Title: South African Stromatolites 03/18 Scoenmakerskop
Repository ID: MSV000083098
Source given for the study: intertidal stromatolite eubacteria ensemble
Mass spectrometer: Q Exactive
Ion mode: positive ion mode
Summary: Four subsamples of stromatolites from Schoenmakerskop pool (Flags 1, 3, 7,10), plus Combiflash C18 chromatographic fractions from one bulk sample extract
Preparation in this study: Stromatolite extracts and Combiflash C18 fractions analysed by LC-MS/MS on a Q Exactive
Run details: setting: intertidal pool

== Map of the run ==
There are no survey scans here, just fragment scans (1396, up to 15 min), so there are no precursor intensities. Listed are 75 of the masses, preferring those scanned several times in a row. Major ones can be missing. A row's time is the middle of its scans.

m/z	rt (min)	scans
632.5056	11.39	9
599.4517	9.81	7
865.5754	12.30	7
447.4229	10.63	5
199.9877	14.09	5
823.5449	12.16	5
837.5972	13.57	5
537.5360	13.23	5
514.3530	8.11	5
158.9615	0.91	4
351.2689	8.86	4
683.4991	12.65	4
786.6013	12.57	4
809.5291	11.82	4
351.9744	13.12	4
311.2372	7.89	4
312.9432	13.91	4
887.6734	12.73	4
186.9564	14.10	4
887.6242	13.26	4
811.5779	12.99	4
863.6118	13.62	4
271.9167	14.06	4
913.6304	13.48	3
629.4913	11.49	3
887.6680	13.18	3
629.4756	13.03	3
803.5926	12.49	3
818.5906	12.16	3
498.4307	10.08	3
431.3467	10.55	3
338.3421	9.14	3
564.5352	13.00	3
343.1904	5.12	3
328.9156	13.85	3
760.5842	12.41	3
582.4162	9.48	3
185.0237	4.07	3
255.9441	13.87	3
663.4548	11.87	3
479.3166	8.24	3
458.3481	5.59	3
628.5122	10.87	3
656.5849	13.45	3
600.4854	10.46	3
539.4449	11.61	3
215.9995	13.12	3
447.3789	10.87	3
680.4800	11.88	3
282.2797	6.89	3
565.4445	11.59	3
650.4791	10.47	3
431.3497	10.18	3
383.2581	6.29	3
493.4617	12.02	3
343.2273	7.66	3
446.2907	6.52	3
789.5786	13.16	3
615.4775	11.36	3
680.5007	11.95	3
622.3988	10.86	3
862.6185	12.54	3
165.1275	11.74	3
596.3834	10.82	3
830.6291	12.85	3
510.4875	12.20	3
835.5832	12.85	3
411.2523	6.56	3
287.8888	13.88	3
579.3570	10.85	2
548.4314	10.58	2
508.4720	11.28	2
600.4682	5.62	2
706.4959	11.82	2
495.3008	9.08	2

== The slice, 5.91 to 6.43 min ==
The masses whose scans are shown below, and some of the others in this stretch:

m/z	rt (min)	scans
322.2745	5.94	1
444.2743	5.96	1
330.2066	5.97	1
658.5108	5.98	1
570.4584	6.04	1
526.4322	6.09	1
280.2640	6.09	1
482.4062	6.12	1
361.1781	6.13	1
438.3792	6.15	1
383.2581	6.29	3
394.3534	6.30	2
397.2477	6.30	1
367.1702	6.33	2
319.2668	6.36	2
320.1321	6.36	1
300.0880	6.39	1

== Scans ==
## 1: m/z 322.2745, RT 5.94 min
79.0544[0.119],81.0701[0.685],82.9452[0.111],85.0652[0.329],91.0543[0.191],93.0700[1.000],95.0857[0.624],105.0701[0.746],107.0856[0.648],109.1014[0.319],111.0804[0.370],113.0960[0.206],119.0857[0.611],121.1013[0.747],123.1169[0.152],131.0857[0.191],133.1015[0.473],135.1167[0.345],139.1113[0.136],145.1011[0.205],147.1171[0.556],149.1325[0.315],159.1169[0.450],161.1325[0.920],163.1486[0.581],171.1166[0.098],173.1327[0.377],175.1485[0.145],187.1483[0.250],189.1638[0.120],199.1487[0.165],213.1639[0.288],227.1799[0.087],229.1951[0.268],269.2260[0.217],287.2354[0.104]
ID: The ion is C20H36NO2+. (p = 1.00).
Assigned peaks: 269.2260 C20H29+ (loss of 2 H2O + NH3); 229.1951 C17H25+; 227.1799 C17H23+; 189.1638 C14H21+; 175.1485 C13H19+; 173.1327 C13H17+; 171.1166 C13H15+; 163.1486 C12H19+; 161.1325 C12H17+; 159.1169 C12H15+; 149.1325 C11H17+; 147.1171 C11H15+; 145.1011 C11H13+; 139.1113 C9H15O+; 135.1167 C10H15+; 133.1015 C10H13+; 131.0857 C10H11+; 123.1169 C9H15+; 119.0857 C9H11+; 113.0960 C7H13O+; 111.0804 C7H11O+; 109.1014 C8H13+; 107.0856 C8H11+; 105.0701 C8H9+; 95.0857 C7H11+; 93.0700 C7H9+; 91.0543 C7H7+; 85.0652 C5H9O+; 81.0701 C6H9+; 79.0544 C6H7+

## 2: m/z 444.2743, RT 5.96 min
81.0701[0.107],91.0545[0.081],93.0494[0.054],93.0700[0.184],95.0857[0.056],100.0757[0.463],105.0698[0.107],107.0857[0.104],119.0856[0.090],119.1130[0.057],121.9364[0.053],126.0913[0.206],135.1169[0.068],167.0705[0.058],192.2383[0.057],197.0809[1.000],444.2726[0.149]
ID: Tentative composition C26H38NO5+. (p = 0.71). Likely class: Prenol lipids.
Assigned peaks: 444.2726 precursor; 197.0809 C10H13O4+; 167.0705 C9H11O3+; 135.1169 C10H15+; 126.0913 C7H12NO+; 119.0856 C9H11+; 107.0857 C8H11+; 105.0698 C8H9+; 100.0757 C5H10NO+; 95.0857 C7H11+; 93.0700 C7H9+; 91.0545 C7H7+; 81.0701 C6H9+

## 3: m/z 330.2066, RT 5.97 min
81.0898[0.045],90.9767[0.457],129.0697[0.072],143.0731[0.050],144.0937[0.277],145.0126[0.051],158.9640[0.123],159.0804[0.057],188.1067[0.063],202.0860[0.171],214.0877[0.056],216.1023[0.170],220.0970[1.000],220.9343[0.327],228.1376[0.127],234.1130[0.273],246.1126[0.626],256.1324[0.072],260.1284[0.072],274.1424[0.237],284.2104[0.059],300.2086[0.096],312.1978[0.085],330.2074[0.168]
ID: The ion is C20H28NO3+. (p = 0.92).
Assigned peaks: 330.2074 precursor; 260.1284 C15H18NO3+ (loss of C5H10); 256.1324 C16H18NO2+ (loss of C4H10O); 246.1126 C14H16NO3+ (loss of C6H12); 234.1130 C13H16NO3+ (loss of C7H12); 228.1376 C15H18NO+; 220.0970 C12H14NO3+; 216.1023 C13H14NO2+; 202.0860 C12H12NO2+; 188.1067 C12H14NO+; 159.0804 C11H11O+; 144.0937 C11H12+•; 129.0697 C10H9+

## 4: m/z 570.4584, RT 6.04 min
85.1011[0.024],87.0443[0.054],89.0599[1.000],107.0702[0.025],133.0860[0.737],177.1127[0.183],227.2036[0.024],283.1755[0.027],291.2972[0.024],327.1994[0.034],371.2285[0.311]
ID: C29H64NO9+; most likely C29H60O9 as [M+NH4]+. No structure assigned. (p = 0.96).
Assigned peaks: 371.2285 C16H35O9+; 177.1127 C8H17O4+; 133.0860 C6H13O3+; 89.0599 C4H9O2+; 87.0443 C4H7O2+
Chance of each structure for C29H60O9 [M+NH4]+: CCCCCCCCCCCC(C)OCCOCCOCCOCCOCCOCCOCCOCCO: 0.26; CCCCCCCCCCCCCOCCOCCOCCOCCOCCOCCOCCOCCO: 0.14; CCCCCCCCCCC(CC)OCCOCCOCCOCCOCCOCCOCCOCCO (in silico): 0.04; CCCCCCC(CCCCCC)OCCOCCOCCOCCOCCOCCOCCOCCO (in silico): 0.03; other: 0.53

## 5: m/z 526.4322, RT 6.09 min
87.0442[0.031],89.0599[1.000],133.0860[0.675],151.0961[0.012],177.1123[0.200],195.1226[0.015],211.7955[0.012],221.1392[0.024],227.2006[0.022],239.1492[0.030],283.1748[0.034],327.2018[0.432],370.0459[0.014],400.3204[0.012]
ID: C27H60NO8+; most likely C27H56O8 as [M+NH4]+. No structure assigned. (p = 0.99).
Assigned peaks: 327.2018 C14H31O8+
Chance of each structure for C27H56O8 [M+NH4]+: CCCCCCCCCCCCCOCCOCCOCCOCCOCCOCCOCCO: 0.19; CCCCCCCCCCCC(C)OCCOCCOCCOCCOCCOCCOCCO (in silico): 0.10; other: 0.71

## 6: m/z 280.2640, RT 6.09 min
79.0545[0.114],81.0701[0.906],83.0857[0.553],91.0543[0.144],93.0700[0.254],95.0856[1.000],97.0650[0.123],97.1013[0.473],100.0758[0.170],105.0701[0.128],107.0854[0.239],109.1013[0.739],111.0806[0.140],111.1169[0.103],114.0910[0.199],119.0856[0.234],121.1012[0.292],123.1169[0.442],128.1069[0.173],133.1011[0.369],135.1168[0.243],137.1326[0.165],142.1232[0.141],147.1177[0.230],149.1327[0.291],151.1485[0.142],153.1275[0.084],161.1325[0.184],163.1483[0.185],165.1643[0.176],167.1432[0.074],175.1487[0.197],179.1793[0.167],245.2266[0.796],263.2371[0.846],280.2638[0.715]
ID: The ion is C18H34NO+. (p = 0.99).
Assigned peaks: 280.2638 precursor; 263.2371 C18H31O+ (loss of NH3); 245.2266 C18H29+ (loss of H2O + NH3); 179.1793 C13H23+; 167.1432 C11H19O+; 165.1643 C12H21+; 163.1483 C12H19+; 153.1275 C10H17O+; 151.1485 C11H19+; 149.1327 C11H17+; 147.1177 C11H15+; 142.1232 C8H16NO+; 137.1326 C10H17+; 135.1168 C10H15+; 133.1011 C10H13+; 128.1069 C7H14NO+; 123.1169 C9H15+; 119.0856 C9H11+; 114.0910 C6H12NO+; 111.1169 C8H15+; 111.0806 C7H11O+; 109.1013 C8H13+; 107.0854 C8H11+; 105.0701 C8H9+; 100.0758 C5H10NO+; 97.1013 C7H13+; 97.0650 C6H9O+; 95.0856 C7H11+; 93.0700 C7H9+; 91.0543 C7H7+; 83.0857 C6H11+; 81.0701 C6H9+; 79.0545 C6H7+

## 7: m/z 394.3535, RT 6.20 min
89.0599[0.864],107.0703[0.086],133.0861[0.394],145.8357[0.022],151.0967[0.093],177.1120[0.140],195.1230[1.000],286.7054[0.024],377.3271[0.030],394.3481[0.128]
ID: C21H48NO5+; most likely C21H44O5 as [M+NH4]+. No structure assigned. (p = 0.98).
Assigned peaks: 195.1230 C8H19O5+; 151.0967 C6H15O4+; 107.0703 C4H11O3+
Chance of each structure for C21H44O5 [M+NH4]+: 2-[2-[2-(2-tridecoxyethoxy)ethoxy]ethoxy]ethanol, CCCCCCCCCCCCCOCCOCCOCCOCCO: 0.13; 2-[2-[2-(2-tridecan-7-yloxyethoxy)ethoxy]ethoxy]ethanol, CCCCCCC(CCCCCC)OCCOCCOCCOCCO: 0.06; CCCCCCCCCCCC(C)OCCOCCOCCOCCO (in silico): 0.04; other: 0.77

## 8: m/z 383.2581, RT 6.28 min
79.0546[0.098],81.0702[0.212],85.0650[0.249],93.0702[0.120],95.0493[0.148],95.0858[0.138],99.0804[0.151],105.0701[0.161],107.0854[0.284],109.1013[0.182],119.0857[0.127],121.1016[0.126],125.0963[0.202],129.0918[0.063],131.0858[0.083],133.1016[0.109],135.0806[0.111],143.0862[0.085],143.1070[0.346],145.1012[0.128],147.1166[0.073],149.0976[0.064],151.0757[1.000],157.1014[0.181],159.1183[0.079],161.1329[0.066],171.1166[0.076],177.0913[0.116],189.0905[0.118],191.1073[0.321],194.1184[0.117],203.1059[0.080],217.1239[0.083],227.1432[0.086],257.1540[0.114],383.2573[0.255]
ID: Tentative composition C25H35O3+. Another ion of the same compound would help confirm this. (p = 0.58).
Assigned peaks: 383.2573 precursor; 257.1540 C17H21O2+; 227.1432 C16H19O+; 203.1059 C13H15O2+; 191.1073 C12H15O2+; 189.0905 C12H13O2+; 177.0913 C11H13O2+; 171.1166 C13H15+; 161.1329 C12H17+; 157.1014 C12H13+; 151.0757 C9H11O2+; 147.1166 C11H15+; 145.1012 C11H13+; 143.1070 C8H15O2+; 143.0862 C11H11+; 135.0806 C9H11O+; 133.1016 C10H13+; 131.0858 C10H11+; 129.0918 C7H13O2+; 125.0963 C8H13O+; 119.0857 C9H11+; 109.1013 C8H13+; 107.0854 C8H11+; 105.0701 C8H9+; 99.0804 C6H11O+; 95.0858 C7H11+; 95.0493 C6H7O+; 93.0702 C7H9+; 85.0650 C5H9O+; 81.0702 C6H9+; 79.0546 C6H7+

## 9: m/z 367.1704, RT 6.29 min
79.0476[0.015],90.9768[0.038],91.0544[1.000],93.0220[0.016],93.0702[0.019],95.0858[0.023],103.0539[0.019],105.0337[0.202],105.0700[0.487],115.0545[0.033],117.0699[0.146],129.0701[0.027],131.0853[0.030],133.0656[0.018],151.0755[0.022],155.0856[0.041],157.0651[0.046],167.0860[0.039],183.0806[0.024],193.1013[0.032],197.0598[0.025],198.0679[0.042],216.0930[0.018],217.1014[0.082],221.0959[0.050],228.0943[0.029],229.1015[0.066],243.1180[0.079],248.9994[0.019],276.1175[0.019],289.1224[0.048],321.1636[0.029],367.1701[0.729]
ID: C26H23O2+; most likely C26H22O2 as [M+H]+. No structure assigned. (p = 0.90).
Assigned peaks: 367.1701 precursor; 289.1224 C20H17O2+ (loss of C6H6); 243.1180 C19H15+; 229.1015 C18H13+; 221.0959 C16H13O+; 217.1014 C17H13+; 157.0651 C11H9O+; 155.0856 C12H11+; 117.0699 C9H9+; 105.0700 C8H9+; 105.0337 C7H5O+; 91.0544 C7H7+

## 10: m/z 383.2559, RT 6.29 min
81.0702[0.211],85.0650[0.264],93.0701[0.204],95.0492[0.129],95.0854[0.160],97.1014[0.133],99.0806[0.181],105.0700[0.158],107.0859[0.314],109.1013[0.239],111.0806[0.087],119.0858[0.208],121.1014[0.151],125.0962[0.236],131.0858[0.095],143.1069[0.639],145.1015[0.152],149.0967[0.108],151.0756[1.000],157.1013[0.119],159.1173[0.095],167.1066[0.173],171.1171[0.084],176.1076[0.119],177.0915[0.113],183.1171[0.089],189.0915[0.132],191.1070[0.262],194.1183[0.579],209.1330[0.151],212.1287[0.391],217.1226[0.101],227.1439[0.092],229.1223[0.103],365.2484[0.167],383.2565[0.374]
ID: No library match. Candidate ion formulas, none certain: C20H35N2O5+, score 0.67. The first would be C20H34N2O5 as [M+H]+. If C20H35N2O5+: fragments: 212.1287 C11H18NO3+, 209.1330 C16H17+, 194.1183 C11H16NO2+, 191.1070 C12H15O2+, 189.0915 C12H13O2+, 183.1171 C14H15+, 177.0915 C11H13O2+, 176.1076 C11H14NO+, 171.1171 C13H15+, 167.1066 C10H15O2+, 159.1173 C12H15+, 157.1013 C12H13+, 151.0756 C9H11O2+, 149.0967 C10H13O+, 145.1015 C11H13+, 143.1069 C8H15O2+, 131.0858 C10H11+, 125.0962 C8H13O+, 119.0858 C9H11+, 111.0806 C7H11O+, 109.1013 C8H13+, 107.0859 C8H11+, 105.0700 C8H9+, 99.0806 C6H11O+, 97.1014 C7H13+, 95.0854 C7H11+, 95.0492 C6H7O+, 93.0701 C7H9+, 85.0650 C5H9O+, 81.0702 C6H9+.

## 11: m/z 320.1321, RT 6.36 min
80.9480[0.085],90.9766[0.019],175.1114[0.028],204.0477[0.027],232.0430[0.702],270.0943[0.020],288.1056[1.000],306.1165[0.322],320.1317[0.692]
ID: Best formula C17H21NO3S as [M+H]+; not identified further.
Assigned peaks: 320.1317 precursor; 306.1165 C16H20NO3S+ (loss of CH2); 288.1056 C16H18NO2S+ (loss of CH4O); 232.0430 C12H10NO2S+ (loss of C5H12O)

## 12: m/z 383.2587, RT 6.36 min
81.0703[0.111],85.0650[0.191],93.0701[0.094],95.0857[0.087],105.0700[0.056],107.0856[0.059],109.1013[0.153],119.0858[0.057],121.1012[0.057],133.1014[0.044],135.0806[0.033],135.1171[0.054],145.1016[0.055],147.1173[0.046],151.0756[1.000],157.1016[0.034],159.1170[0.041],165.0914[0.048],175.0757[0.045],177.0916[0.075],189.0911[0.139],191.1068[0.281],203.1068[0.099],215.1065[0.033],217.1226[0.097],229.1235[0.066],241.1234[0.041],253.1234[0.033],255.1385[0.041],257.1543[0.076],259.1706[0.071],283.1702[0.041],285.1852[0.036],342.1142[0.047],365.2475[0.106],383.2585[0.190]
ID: Precursor ion composition C25H35O3+; no structure assigned.
Assigned peaks: 383.2585 precursor; 365.2475 C25H33O2+ (loss of H2O); 283.1702 C19H23O2+; 259.1706 C17H23O2+; 257.1543 C17H21O2+; 255.1385 C17H19O2+; 241.1234 C16H17O2+; 229.1235 C15H17O2+; 217.1226 C14H17O2+; 203.1068 C13H15O2+; 191.1068 C12H15O2+; 189.0911 C12H13O2+; 177.0916 C11H13O2+; 175.0757 C11H11O2+; 165.0914 C10H13O2+; 159.1170 C12H15+; 151.0756 C9H11O2+; 147.1173 C11H15+; 145.1016 C11H13+; 135.1171 C10H15+; 133.1014 C10H13+; 119.0858 C9H11+; 109.1013 C8H13+; 107.0856 C8H11+; 105.0700 C8H9+; 95.0857 C7H11+; 93.0701 C7H9+; 85.0650 C5H9O+; 81.0703 C6H9+

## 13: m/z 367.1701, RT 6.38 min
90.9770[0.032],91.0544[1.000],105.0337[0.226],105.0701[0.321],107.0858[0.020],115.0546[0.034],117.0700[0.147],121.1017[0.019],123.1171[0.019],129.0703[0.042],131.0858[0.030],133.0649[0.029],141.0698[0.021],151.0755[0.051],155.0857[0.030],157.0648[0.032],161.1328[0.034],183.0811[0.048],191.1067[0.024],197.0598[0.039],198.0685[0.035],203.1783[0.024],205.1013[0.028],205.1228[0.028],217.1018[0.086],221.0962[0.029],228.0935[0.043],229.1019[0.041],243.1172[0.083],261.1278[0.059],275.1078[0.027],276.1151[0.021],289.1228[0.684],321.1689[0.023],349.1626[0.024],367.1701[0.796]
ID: C26H23O2+; most likely C26H22O2 as [M+H]+. No structure assigned. (p = 0.93).
Assigned peaks: 367.1701 precursor; 289.1228 C20H17O2+ (loss of C6H6); 261.1278 C19H17O+; 243.1172 C19H15+; 229.1019 C18H13+; 217.1018 C17H13+; 183.0811 C13H11O+; 151.0755 C9H11O2+; 129.0703 C10H9+; 117.0700 C9H9+; 105.0701 C8H9+; 105.0337 C7H5O+; 91.0544 C7H7+

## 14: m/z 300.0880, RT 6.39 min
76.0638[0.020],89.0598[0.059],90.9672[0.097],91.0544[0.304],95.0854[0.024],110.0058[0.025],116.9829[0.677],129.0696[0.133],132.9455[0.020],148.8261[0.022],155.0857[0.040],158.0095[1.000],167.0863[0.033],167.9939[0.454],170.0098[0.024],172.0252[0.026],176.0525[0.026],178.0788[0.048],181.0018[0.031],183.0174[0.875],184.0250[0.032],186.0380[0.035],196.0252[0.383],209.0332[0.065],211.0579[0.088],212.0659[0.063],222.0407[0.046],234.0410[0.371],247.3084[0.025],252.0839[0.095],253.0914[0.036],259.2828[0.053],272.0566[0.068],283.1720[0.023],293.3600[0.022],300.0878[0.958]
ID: Tentative composition C17H18NS2+. (p = 0.61).
Assigned peaks: 300.0878 precursor; 272.0566 C15H14NS2+ (loss of C2H4); 252.0839 C16H14NS+ (loss of CH4S); 234.0410 C12H12NS2+ (loss of C5H6); 222.0407 C11H12NS2+ (loss of C6H6); 211.0579 C14H11S+ (loss of C3H7NS); 196.0252 C9H10NS2+; 183.0174 C8H9NS2+•; 167.9939 C7H6NS2+; 158.0095 C6H8NS2+; 155.0857 C12H11+; 129.0696 C10H9+; 116.9829 C4H5S2+; 91.0544 C7H7+; 90.9672 C2H3S2+

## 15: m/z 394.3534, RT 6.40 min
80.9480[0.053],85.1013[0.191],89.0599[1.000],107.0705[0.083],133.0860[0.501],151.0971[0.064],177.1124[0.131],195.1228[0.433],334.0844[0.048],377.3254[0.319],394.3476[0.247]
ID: C21H48NO5+; most likely C21H44O5 as [M+NH4]+. No structure assigned. (p = 0.95). Likely class: Organooxygen compounds.
Assigned peaks: 377.3254 C21H45O5+ (loss of NH3); 195.1228 C8H19O5+; 151.0971 C6H15O4+; 107.0705 C4H11O3+; 85.1013 C6H13+
Chance of each structure for C21H44O5 [M+NH4]+: 2-[2-[2-(2-tridecoxyethoxy)ethoxy]ethoxy]ethanol, CCCCCCCCCCCCCOCCOCCOCCOCCO: 0.13; 2-[2-[2-(2-tridecan-7-yloxyethoxy)ethoxy]ethoxy]ethanol, CCCCCCC(CCCCCC)OCCOCCOCCOCCO: 0.06; CCCCCCCCCCCC(C)OCCOCCOCCOCCO (in silico): 0.04; other: 0.77

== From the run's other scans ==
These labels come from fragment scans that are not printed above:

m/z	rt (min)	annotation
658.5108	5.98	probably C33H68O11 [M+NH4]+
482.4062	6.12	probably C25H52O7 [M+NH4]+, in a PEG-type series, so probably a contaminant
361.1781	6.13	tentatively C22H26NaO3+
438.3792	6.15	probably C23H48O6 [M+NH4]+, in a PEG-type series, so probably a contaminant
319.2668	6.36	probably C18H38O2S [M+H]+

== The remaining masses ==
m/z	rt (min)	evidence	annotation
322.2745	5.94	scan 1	C20H36NO2+
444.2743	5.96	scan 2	tentatively C26H38NO5+
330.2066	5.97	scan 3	C20H28NO3+
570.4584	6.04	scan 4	probably C29H60O9 [M+NH4]+, in a PEG-type series, so probably a contaminant
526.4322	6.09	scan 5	probably C27H56O8 [M+NH4]+, in a PEG-type series, so probably a contaminant
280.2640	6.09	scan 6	C18H34NO+
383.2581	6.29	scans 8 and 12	tentatively C25H35O3+
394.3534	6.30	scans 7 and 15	probably C21H44O5 [M+NH4]+, in a PEG-type series, so probably a contaminant
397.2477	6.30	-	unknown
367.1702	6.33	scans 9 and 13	probably C26H22O2 [M+H]+
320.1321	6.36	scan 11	probably C17H21NO3S [M+H]+
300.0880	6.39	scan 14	tentatively C17H18NS2+